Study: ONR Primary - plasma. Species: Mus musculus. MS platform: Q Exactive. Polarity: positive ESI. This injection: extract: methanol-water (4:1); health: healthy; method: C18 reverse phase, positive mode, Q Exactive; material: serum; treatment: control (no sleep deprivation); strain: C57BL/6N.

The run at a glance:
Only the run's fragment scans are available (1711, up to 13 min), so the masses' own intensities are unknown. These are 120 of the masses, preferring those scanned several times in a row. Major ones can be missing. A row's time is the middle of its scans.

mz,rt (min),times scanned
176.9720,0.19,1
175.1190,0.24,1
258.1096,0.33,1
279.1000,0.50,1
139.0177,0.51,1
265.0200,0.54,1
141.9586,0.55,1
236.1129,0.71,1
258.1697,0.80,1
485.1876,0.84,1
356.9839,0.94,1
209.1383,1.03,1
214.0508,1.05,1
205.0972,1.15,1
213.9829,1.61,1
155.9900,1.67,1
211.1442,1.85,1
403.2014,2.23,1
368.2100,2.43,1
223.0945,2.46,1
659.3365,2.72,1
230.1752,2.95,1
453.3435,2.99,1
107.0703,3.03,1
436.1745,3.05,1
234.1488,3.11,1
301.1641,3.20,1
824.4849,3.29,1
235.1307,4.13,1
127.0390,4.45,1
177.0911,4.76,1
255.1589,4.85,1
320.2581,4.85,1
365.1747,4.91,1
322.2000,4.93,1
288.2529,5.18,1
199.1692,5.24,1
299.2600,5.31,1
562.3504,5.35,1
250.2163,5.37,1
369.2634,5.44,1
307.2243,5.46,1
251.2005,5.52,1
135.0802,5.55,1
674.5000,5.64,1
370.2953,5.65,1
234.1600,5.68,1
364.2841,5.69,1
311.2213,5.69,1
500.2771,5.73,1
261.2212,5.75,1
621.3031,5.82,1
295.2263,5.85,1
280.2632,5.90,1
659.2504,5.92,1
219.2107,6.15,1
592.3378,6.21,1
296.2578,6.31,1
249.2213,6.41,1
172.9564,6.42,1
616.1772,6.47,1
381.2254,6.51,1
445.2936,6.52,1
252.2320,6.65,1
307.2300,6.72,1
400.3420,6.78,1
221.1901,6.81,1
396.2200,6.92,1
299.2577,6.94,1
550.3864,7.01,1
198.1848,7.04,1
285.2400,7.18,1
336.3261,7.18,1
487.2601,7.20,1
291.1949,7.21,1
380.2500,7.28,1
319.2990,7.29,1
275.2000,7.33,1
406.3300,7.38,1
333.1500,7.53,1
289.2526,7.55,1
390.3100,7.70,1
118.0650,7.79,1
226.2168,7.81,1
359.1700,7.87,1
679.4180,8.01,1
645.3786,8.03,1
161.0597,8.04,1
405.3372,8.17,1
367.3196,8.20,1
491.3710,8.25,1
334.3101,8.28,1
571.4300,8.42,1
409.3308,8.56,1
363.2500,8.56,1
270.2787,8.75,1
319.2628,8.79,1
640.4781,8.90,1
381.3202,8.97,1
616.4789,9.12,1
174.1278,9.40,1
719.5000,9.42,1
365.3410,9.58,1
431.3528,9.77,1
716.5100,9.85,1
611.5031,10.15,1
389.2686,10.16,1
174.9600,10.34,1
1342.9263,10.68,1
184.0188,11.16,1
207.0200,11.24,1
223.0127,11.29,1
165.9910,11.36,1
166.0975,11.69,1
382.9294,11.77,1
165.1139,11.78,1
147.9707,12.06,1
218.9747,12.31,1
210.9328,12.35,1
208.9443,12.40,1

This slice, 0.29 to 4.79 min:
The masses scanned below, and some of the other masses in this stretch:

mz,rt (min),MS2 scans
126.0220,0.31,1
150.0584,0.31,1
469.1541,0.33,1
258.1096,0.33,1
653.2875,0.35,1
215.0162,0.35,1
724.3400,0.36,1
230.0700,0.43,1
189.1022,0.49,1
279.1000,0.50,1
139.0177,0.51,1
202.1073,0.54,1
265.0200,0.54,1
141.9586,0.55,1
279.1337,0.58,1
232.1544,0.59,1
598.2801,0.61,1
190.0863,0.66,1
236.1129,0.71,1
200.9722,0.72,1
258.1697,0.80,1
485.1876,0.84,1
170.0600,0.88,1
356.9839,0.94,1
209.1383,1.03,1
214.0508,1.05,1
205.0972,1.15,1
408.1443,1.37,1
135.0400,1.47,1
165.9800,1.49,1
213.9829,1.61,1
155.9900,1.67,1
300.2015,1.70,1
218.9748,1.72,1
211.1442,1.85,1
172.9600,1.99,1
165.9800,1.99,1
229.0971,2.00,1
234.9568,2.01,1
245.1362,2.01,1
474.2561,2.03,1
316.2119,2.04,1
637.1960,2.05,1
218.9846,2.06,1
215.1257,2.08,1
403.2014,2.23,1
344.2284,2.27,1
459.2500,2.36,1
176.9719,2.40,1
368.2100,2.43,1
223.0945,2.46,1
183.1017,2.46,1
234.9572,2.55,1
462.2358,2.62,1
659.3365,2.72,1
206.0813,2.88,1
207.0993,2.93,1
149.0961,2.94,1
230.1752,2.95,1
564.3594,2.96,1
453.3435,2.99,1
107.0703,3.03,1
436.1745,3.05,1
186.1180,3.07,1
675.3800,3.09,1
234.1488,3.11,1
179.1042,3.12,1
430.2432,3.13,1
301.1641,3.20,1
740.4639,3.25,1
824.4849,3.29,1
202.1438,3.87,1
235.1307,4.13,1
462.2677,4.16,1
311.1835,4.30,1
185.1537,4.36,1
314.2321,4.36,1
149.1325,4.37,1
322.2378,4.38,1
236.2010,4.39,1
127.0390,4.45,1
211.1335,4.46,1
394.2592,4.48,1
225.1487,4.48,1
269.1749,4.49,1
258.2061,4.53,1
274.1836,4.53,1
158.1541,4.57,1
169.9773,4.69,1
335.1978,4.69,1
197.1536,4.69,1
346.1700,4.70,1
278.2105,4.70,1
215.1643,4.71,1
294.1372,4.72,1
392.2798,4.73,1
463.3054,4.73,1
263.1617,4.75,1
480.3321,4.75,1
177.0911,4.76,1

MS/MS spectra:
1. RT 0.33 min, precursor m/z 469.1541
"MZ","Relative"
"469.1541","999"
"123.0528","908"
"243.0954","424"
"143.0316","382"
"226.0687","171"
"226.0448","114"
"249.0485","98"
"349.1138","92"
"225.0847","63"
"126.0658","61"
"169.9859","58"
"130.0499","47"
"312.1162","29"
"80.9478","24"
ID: By mass alone: 130.0499 C5H8NO3+, 126.0658 C5H8N3O+.

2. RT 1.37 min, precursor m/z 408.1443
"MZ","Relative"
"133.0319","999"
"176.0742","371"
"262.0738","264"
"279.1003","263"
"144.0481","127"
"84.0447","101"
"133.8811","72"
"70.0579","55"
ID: Tentative composition C15H26N3O8S+. (p = 0.72).
Possible structures for C15H25N3O8S [M+H]+ (probability):
gamma-Glutamyl-gamma-glutamyl-methionine, CSCCC(NC(=O)CCC(NC(=O)CCC(N)C(=O)O)C(=O)O)C(=O)O: 0.38
other: 0.62
Annotated peaks:
279.1003: C10H19N2O5S+
262.0738: C10H16NO5S+
176.0742: C7H14NO2S+
144.0481: C6H10NOS+
133.0319: C5H9O2S+
84.0447: C4H6NO+

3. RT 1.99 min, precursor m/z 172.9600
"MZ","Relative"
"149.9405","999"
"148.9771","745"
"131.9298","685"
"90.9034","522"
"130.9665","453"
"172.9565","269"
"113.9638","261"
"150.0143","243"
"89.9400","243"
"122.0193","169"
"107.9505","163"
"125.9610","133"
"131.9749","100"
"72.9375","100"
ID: Likely inorganic or metal-containing ion. (p = 0.80)

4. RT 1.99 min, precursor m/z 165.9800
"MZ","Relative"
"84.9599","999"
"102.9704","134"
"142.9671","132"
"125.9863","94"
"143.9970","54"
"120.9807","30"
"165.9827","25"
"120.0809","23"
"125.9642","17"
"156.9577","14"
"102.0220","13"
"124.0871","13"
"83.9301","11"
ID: Likely inorganic or metal-containing ion. (p = 0.80)

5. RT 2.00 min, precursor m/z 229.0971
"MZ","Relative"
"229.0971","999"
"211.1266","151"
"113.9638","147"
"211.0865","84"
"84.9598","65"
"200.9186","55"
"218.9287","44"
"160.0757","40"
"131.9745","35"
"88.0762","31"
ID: The ion is C13H13N2O2+. This scan alone may not settle the call.

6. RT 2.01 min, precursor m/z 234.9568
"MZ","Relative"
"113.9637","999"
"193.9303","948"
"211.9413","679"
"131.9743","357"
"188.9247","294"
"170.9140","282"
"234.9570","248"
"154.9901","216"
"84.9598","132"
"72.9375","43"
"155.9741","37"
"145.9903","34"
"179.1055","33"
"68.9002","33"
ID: Likely inorganic or metal-containing ion. (p = 0.80)

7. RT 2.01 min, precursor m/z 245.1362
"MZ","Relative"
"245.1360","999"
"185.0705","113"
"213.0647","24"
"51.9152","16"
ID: The ion is C10H22NaO5+. Another ion of the same compound would help confirm this.

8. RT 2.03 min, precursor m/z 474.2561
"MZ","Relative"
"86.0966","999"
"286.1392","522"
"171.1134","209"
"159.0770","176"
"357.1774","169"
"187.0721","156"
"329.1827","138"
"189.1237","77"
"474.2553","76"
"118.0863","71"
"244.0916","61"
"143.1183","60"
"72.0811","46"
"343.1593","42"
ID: Tentatively CC(C)CC(N)C(=O)NC(C)C(=O)NCC(=O)NC(CC(=O)O)C(=O)NC(C(=O)O)C(C)C or a related isomer (C20H35N5O8, [M+H]+). (p = 0.51).
Annotated peaks:
474.2553: C20H36N5O8+ precursor
357.1774: C15H25N4O6+
329.1827: C14H25N4O5+
286.1392: C12H20N3O5+
189.1237: C8H17N2O3+
187.0721: C7H11N2O4+
171.1134: C8H15N2O2+
159.0770: C6H11N2O3+
143.1183: C7H15N2O+
118.0863: C5H12NO2+
86.0966: C5H12N+
72.0811: C4H10N+

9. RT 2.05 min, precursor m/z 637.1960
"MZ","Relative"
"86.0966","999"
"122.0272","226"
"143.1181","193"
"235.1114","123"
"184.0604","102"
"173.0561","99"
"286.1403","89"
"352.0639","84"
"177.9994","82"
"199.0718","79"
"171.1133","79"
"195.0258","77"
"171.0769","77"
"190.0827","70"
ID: Ion C23H37N6O11S2+, likely [M+H]+ of C23H36N6O11S2; structure open. (p = 0.79).
Annotated peaks:
352.0639: C11H18N3O6S2+
190.0827: C6H12N3O4+
184.0604: C8H10NO4+
173.0561: C6H9N2O4+
171.1133: C8H15N2O2+
171.0769: C7H11N2O3+
143.1181: C7H15N2O+
122.0272: C3H8NO2S+
86.0966: C5H12N+

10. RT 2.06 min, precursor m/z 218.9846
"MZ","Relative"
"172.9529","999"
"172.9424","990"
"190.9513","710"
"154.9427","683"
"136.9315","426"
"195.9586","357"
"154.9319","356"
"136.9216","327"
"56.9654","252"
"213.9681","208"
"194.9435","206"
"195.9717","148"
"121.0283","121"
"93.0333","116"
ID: Likely inorganic or metal-containing ion. (p = 0.80)

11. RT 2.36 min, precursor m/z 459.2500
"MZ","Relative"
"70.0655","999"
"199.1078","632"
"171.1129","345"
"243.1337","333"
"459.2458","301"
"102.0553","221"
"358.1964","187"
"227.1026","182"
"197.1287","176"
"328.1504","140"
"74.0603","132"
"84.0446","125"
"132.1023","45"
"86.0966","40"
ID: By mass alone: 171.1129 C8H15N2O2+, 102.0553 C4H8NO2+, 84.0446 C4H6NO+, 74.0603 C3H8NO+, 70.0655 C4H8N+.

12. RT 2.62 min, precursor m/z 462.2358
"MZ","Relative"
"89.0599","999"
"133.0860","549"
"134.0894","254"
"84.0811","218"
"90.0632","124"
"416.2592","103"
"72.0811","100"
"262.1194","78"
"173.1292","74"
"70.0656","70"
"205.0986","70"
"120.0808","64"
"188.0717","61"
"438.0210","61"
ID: By mass alone: 133.0860 C6H13O3+, 120.0808 C8H10N+, 89.0599 C4H9O2+, 84.0811 C5H10N+, 72.0811 C4H10N+, 70.0656 C4H8N+.

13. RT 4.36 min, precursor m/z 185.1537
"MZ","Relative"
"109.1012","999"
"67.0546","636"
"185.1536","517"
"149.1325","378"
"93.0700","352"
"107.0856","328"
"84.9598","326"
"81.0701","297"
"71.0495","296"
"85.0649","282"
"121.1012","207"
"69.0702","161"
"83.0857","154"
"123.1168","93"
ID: The ion is C11H21O2+. (p = 1.00).
Possible structures (probability):
undecane-2,10-dione, CC(=O)CCCCCCCC(C)=O as [M+H]+: 0.11
4,6-dihydroxy-9-methyldecan-2-one, CC(=O)CC(O)CC(O)CCC(C)C as [M+H-H2O]+: 0.04
other: 0.85
Annotated peaks:
185.1536: C11H21O2+ precursor
149.1325: C11H17+ (loss of 2 H2O)
123.1168: C9H15+ (loss of C2H6O2)
121.1012: C9H13+
109.1012: C8H13+ (loss of C3H8O2)
107.0856: C8H11+
93.0700: C7H9+
85.0649: C5H9O+
83.0857: C6H11+
81.0701: C6H9+
71.0495: C4H7O+
69.0702: C5H9+
67.0546: C5H7+

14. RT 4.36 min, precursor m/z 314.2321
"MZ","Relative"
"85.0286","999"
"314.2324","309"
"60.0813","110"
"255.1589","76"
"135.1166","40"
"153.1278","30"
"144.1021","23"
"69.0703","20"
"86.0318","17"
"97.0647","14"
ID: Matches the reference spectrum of CAR 10:1: C17H32NO4, ion [M]+.
Annotated peaks:
314.2324: C17H32NO4+ precursor
255.1589: C14H23O4+ (loss of C3H9N)
153.1278: C10H17O+
135.1166: C10H15+
85.0286: C4H5O2+
60.0813: C3H10N+

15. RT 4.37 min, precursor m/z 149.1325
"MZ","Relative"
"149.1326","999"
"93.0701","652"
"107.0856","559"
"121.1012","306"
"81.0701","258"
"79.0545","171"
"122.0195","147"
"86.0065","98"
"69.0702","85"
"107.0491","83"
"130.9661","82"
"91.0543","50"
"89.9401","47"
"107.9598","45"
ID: The ion is C11H17+. (p = 1.00).
Annotated peaks:
149.1326: C11H17+ precursor
121.1012: C9H13+ (loss of C2H4)
107.0856: C8H11+ (loss of C3H6)
93.0701: C7H9+ (loss of C4H8)
91.0543: C7H7+ (loss of C4H10)
81.0701: C6H9+ (loss of C5H8)
79.0545: C6H7+ (loss of C5H10)
69.0702: C5H9+ (loss of C6H8)

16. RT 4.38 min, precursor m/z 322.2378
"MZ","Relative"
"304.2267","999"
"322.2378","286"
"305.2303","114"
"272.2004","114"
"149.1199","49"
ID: Ion C19H32NO3+, likely [M+H]+ of C19H31NO3; structure open. (p = 0.99).
Annotated peaks:
322.2378: C19H32NO3+ precursor
304.2267: C19H30NO2+ (loss of H2O)
272.2004: C18H26NO+

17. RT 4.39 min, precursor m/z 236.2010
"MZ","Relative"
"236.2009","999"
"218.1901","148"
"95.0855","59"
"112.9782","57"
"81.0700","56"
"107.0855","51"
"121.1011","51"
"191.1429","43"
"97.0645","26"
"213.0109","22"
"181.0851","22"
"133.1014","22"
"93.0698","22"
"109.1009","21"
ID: The ion is C15H26NO+. (p = 0.99).
Annotated peaks:
236.2009: C15H26NO+ precursor
218.1901: C15H24N+ (loss of H2O)
191.1429: C13H19O+ (loss of C2H7N)
133.1014: C10H13+
121.1011: C9H13+
109.1009: C8H13+
107.0855: C8H11+
97.0645: C6H9O+
95.0855: C7H11+
93.0698: C7H9+
81.0700: C6H9+

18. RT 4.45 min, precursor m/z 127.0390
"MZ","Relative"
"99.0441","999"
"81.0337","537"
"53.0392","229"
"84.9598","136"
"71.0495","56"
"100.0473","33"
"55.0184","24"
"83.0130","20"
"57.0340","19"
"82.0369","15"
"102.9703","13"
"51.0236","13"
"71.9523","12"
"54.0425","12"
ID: The ion is C6H7O3+. (p = 1.00).
Annotated peaks:
99.0441: C5H7O2+ (loss of CO)
81.0337: C5H5O+ (loss of CH2O2)
71.0495: C4H7O+ (loss of C2O2)
53.0392: C4H5+ (loss of C2H2O3)

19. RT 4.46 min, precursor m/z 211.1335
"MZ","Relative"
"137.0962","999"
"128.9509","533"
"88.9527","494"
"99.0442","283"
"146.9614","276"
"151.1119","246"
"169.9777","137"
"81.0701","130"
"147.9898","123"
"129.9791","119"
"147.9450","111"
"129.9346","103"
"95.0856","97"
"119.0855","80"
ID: Tentative composition C12H19O3+.

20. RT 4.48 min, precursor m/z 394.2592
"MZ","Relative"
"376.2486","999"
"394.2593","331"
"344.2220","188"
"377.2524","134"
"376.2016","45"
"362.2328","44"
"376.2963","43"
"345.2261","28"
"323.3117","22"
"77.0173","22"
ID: Ion C22H36NO5+, likely [M+H]+ of C22H35NO5; structure open. (p = 0.98). Likely class: Prenol lipids.
Annotated peaks:
394.2593: C22H36NO5+ precursor
376.2486: C22H34NO4+ (loss of H2O)
362.2328: C21H32NO4+ (loss of CH4O)
344.2220: C21H30NO3+

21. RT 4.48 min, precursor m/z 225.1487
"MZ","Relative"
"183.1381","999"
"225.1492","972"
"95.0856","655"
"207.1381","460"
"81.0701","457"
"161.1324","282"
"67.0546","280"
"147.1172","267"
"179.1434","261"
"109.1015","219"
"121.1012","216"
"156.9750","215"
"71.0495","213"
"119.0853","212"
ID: The ion is C13H21O3+. (p = 0.99).
Annotated peaks:
225.1492: C13H21O3+ precursor
207.1381: C13H19O2+ (loss of H2O)
183.1381: C11H19O2+ (loss of C2H2O)
179.1434: C12H19O+ (loss of CH2O2)
161.1324: C12H17+ (loss of CH2O2 + H2O)
147.1172: C11H15+ (loss of C2H6O3)
121.1012: C9H13+
119.0853: C9H11+
109.1015: C8H13+
95.0856: C7H11+
81.0701: C6H9+
71.0495: C4H7O+
67.0546: C5H7+

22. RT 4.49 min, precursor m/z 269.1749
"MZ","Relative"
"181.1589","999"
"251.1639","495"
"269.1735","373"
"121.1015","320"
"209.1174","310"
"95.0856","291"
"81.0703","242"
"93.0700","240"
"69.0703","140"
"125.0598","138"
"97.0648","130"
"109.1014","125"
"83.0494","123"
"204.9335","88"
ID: The ion is C15H25O4+. (p = 0.99).
Annotated peaks:
269.1735: C15H25O4+ precursor
251.1639: C15H23O3+ (loss of H2O)
209.1174: C12H17O3+ (loss of C3H8O)
181.1589: C12H21O+ (loss of C3H4O3)
125.0598: C7H9O2+
121.1015: C9H13+
109.1014: C8H13+
97.0648: C6H9O+
95.0856: C7H11+
93.0700: C7H9+
83.0494: C5H7O+
81.0703: C6H9+
69.0703: C5H9+

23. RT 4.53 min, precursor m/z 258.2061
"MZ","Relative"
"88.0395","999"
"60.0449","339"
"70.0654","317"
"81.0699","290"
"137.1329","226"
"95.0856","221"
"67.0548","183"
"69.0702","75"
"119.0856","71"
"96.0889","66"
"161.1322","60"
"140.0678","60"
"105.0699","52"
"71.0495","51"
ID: Ion C14H28NO3+, likely [M+H]+ of C14H27NO3; structure open. (p = 0.75).
Possible structures for C14H27NO3 [M+H]+ (probability):
CCCCCCCCC=CCNC(CO)C(=O)O: 0.07
CCCCCC=CCCCNC(C(=O)O)C(C)O: 0.03
other: 0.90
Annotated peaks:
161.1322: C12H17+
137.1329: C10H17+
119.0856: C9H11+
105.0699: C8H9+
95.0856: C7H11+
88.0395: C3H6NO2+
81.0699: C6H9+
71.0495: C4H7O+
70.0654: C4H8N+
69.0702: C5H9+
67.0548: C5H7+
60.0449: C2H6NO+

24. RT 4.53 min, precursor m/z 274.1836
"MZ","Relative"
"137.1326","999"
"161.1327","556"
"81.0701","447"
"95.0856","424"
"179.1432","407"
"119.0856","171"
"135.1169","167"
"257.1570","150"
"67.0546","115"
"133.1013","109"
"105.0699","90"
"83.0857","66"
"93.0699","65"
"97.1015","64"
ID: The ion is C14H28NO2S+. (p = 0.96).
Annotated peaks:
257.1570: C14H25O2S+ (loss of NH3)
179.1432: C12H19O+
161.1327: C12H17+
137.1326: C10H17+
135.1169: C10H15+
133.1013: C10H13+
119.0856: C9H11+
105.0699: C8H9+
97.1015: C7H13+
95.0856: C7H11+
93.0699: C7H9+
83.0857: C6H11+
81.0701: C6H9+
67.0546: C5H7+

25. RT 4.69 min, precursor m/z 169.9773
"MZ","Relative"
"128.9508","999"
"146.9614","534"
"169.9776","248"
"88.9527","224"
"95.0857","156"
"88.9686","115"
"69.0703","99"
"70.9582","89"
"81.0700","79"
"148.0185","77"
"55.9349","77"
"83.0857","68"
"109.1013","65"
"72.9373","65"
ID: Likely inorganic or metal-containing ion. (p = 0.80)

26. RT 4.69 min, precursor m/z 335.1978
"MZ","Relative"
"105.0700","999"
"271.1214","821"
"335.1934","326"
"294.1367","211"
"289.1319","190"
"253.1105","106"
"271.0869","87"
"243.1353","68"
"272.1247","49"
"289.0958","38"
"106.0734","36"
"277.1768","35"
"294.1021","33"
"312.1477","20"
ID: Ion C19H23N6+, likely [M+H]+ of C19H22N6; structure open. This scan alone may not settle the call. (p = 0.91).
Possible structures for C19H22N6 [M+H]+ (probability):
2-N,4-N-bis(2-phenylethyl)-1,3,5-triazine-2,4,6-triamine, Nc1nc(NCCc2ccccc2)nc(NCCc2ccccc2)n1: 0.05
Cc1ccccc1CNc1nc(N)nc(NCc2ccccc2C)n1 (in silico): 0.04
Cc1ccc(CNc2nc(N)nc(NCc3ccc(C)cc3)n2)cc1 (in silico): 0.03
other: 0.88
Annotated peaks:
289.1319: C17H15N5+•
243.1353: C12H15N6+ (loss of C7H8)
105.0700: C8H9+

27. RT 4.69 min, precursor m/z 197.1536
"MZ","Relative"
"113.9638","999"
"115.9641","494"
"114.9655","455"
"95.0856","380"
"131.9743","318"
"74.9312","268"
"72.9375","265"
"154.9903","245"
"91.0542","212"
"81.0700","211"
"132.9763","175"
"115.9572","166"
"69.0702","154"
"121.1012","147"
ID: Tentative composition C12H21O2+. Much of the strong signal is not assigned to this ion.

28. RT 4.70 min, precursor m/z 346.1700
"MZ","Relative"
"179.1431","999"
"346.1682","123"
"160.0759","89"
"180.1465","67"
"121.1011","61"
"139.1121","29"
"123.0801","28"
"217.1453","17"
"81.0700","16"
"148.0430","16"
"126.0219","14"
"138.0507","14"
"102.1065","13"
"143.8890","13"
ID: The ion is C16H28NO5S+. (p = 0.92).
Annotated peaks:
346.1682: C16H28NO5S+ precursor
179.1431: C12H19O+
160.0759: C10H10NO+
121.1011: C9H13+

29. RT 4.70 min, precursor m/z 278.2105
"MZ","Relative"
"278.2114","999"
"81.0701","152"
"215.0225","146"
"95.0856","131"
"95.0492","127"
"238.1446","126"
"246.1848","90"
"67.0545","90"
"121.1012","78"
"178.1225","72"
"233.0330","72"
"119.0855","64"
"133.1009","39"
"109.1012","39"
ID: Tentative composition C17H28NO2+. (p = 0.75).
Annotated peaks:
278.2114: C17H28NO2+ precursor
246.1848: C16H24NO+ (loss of CH4O)
178.1225: C11H16NO+
133.1009: C10H13+
121.1012: C9H13+
119.0855: C9H11+
109.1012: C8H13+
95.0856: C7H11+
95.0492: C6H7O+
81.0701: C6H9+
67.0545: C5H7+

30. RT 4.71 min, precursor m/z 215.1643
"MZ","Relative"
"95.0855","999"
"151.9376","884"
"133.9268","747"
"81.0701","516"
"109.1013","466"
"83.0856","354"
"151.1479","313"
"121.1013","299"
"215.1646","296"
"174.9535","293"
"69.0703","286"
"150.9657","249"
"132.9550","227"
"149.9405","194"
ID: Ion C12H23O3+, likely [M+H]+ of C12H22O3; structure open. (p = 0.74).
Annotated peaks:
215.1646: C12H23O3+ precursor
151.1479: C11H19+ (loss of CH2O2 + H2O)
121.1013: C9H13+
109.1013: C8H13+
95.0855: C7H11+
83.0856: C6H11+
81.0701: C6H9+
69.0703: C5H9+

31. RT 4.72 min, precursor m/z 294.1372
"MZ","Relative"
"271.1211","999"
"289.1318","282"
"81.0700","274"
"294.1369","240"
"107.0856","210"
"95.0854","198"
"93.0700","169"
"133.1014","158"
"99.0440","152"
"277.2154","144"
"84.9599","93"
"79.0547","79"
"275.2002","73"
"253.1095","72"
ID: By mass alone: 133.1014 C10H13+, 107.0856 C8H11+, 99.0440 C5H7O2+, 95.0854 C7H11+, 93.0700 C7H9+, 81.0700 C6H9+, 79.0547 C6H7+.

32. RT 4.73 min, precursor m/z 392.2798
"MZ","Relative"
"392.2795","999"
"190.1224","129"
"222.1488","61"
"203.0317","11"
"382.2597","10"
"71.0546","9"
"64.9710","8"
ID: Tentative composition C23H38NO4+. (p = 0.72).
Possible structures for C23H37NO4 [M+H]+ (probability):
CC(C)NC1(c2ccc(OCCCOCCCOCC(=O)C(C)C)cc2)CC1: 0.16
O=C(C(=O)N1CCCCC1C(=O)OCCCC1CCCCC1)C1CCCCC1: 0.06
COCCOCC1CC2C3CCC4N(C)C(=O)C=CC4(C)C3CCC2(C)C1O: 0.04
other: 0.74
Annotated peaks:
392.2795: C23H38NO4+ precursor
222.1488: C13H20NO2+
190.1224: C12H16NO+

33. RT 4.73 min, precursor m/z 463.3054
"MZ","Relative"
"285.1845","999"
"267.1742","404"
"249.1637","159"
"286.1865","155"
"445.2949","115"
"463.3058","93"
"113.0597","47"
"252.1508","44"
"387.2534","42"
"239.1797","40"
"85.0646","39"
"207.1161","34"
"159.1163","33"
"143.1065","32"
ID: Ion C27H43O6+, likely [M+H]+ of C27H42O6; structure open. (p = 0.87).
Annotated peaks:
463.3058: C27H43O6+ precursor
445.2949: C27H41O5+ (loss of H2O)
387.2534: C24H35O4+ (loss of C3H8O2)
285.1845: C19H25O2+
249.1637: C19H21+
113.0597: C6H9O2+

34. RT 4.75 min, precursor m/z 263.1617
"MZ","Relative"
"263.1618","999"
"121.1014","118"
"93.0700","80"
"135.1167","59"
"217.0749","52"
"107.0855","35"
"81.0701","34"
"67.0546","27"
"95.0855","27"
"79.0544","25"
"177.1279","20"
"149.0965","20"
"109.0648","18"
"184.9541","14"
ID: Tentative composition C14H24NaO3+. (p = 0.53).
Annotated peaks:
263.1618: C14H24NaO3+ precursor
177.1279: C12H17O+
149.0965: C10H13O+
135.1167: C10H15+
121.1014: C9H13+
109.0648: C7H9O+
107.0855: C8H11+
95.0855: C7H11+
93.0700: C7H9+
81.0701: C6H9+
79.0544: C6H7+
67.0546: C5H7+

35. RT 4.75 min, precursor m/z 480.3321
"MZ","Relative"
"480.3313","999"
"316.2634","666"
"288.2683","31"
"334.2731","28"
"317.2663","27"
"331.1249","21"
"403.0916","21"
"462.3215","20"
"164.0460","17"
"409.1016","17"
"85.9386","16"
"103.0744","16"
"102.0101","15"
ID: Tentative composition C27H46NO6+. This scan alone may not settle the call. (p = 0.90).
Annotated peaks:
480.3313: C27H46NO6+ precursor
334.2731: C21H36NO2+
316.2634: C21H34NO+
288.2683: C20H34N+

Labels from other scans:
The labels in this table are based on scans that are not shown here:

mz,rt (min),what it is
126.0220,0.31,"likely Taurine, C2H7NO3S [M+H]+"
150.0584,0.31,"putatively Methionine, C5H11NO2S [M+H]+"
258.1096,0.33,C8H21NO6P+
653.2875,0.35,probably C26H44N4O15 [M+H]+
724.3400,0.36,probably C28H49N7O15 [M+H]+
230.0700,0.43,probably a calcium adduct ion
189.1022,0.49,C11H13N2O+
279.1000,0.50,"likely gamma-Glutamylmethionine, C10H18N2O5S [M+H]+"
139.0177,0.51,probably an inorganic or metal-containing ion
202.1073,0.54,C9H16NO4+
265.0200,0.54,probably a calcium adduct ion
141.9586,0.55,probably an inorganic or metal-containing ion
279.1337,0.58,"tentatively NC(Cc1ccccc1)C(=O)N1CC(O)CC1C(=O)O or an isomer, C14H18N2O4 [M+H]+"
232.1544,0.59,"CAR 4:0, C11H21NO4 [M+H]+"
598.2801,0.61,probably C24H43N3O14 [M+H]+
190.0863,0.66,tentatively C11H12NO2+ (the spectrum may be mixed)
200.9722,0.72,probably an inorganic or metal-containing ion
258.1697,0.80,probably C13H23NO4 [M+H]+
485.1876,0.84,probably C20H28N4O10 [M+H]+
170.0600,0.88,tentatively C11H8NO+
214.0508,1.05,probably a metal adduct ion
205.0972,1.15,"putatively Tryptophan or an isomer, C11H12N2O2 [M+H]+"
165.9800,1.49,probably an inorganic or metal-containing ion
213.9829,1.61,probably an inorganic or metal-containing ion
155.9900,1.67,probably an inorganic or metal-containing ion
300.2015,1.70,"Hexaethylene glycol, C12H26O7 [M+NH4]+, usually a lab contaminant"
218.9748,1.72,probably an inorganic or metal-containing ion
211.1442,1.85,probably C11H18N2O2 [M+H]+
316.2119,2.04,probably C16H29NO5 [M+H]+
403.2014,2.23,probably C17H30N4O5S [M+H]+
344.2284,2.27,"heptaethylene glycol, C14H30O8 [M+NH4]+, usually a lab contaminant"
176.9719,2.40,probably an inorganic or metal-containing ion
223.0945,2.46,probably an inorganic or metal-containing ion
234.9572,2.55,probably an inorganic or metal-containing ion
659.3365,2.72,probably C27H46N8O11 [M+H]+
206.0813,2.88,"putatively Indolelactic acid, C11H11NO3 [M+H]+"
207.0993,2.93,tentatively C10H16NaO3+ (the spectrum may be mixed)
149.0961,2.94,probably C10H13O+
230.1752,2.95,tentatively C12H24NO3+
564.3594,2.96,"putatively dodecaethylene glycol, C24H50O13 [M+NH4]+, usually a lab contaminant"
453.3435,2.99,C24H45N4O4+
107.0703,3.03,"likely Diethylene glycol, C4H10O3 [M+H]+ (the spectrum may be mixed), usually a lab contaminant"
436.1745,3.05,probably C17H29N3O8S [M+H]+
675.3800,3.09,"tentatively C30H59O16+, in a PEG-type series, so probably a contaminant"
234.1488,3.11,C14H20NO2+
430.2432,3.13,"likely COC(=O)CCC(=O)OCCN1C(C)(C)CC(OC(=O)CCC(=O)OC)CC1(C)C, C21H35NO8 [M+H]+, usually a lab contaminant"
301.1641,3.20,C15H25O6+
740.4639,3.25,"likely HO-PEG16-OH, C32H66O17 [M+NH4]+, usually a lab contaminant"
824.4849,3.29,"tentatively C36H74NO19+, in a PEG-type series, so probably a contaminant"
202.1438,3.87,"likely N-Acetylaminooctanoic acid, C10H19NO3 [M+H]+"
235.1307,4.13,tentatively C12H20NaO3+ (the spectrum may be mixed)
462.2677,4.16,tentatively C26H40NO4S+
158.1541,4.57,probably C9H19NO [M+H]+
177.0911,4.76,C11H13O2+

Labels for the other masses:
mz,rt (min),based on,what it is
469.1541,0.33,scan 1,unknown
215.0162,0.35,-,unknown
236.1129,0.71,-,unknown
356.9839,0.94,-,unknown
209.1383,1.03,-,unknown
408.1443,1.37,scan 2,tentatively C15H26N3O8S+
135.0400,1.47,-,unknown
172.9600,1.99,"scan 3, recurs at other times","probably an inorganic or metal-containing ion (perhaps background, or a peak's tail)"
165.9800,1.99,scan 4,probably an inorganic or metal-containing ion
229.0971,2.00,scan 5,probably C13H13N2O2+
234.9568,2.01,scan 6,probably an inorganic or metal-containing ion
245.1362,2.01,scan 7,probably C10H22NaO5+
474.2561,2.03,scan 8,"tentatively CC(C)CC(N)C(=O)NC(C)C(=O)NCC(=O)NC(CC(=O)O)C(=O)NC(C(=O)O)C(C)C or an isomer, C20H35N5O8 [M+H]+"
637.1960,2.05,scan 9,probably C23H36N6O11S2 [M+H]+
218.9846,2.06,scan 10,probably an inorganic or metal-containing ion
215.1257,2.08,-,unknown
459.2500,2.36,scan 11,unknown
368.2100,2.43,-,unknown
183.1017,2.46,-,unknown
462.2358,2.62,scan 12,unknown
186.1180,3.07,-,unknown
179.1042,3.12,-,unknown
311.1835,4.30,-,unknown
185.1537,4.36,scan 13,C11H21O2+
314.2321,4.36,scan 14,"putatively CAR 10:1, C17H32NO4 [M]+"
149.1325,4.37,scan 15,C11H17+
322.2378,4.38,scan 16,probably C19H31NO3 [M+H]+
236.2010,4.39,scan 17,C15H26NO+
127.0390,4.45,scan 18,C6H7O3+
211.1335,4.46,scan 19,tentatively C12H19O3+
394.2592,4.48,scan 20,probably C22H35NO5 [M+H]+
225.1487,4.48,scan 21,C13H21O3+
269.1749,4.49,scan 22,C15H25O4+
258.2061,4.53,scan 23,probably C14H27NO3 [M+H]+
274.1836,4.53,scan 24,C14H28NO2S+
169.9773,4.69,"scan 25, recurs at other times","probably an inorganic or metal-containing ion (perhaps background, or a peak's tail)"
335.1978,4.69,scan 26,probably C19H22N6 [M+H]+
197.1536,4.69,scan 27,tentatively C12H21O2+ (the spectrum may be mixed)
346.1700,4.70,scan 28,C16H28NO5S+
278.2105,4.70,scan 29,tentatively C17H28NO2+
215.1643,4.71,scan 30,probably C12H22O3 [M+H]+
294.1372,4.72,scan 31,unknown
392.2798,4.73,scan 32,tentatively C23H38NO4+
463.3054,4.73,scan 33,probably C27H42O6 [M+H]+
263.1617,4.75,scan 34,tentatively C14H24NaO3+
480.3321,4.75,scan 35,tentatively C27H46NO6+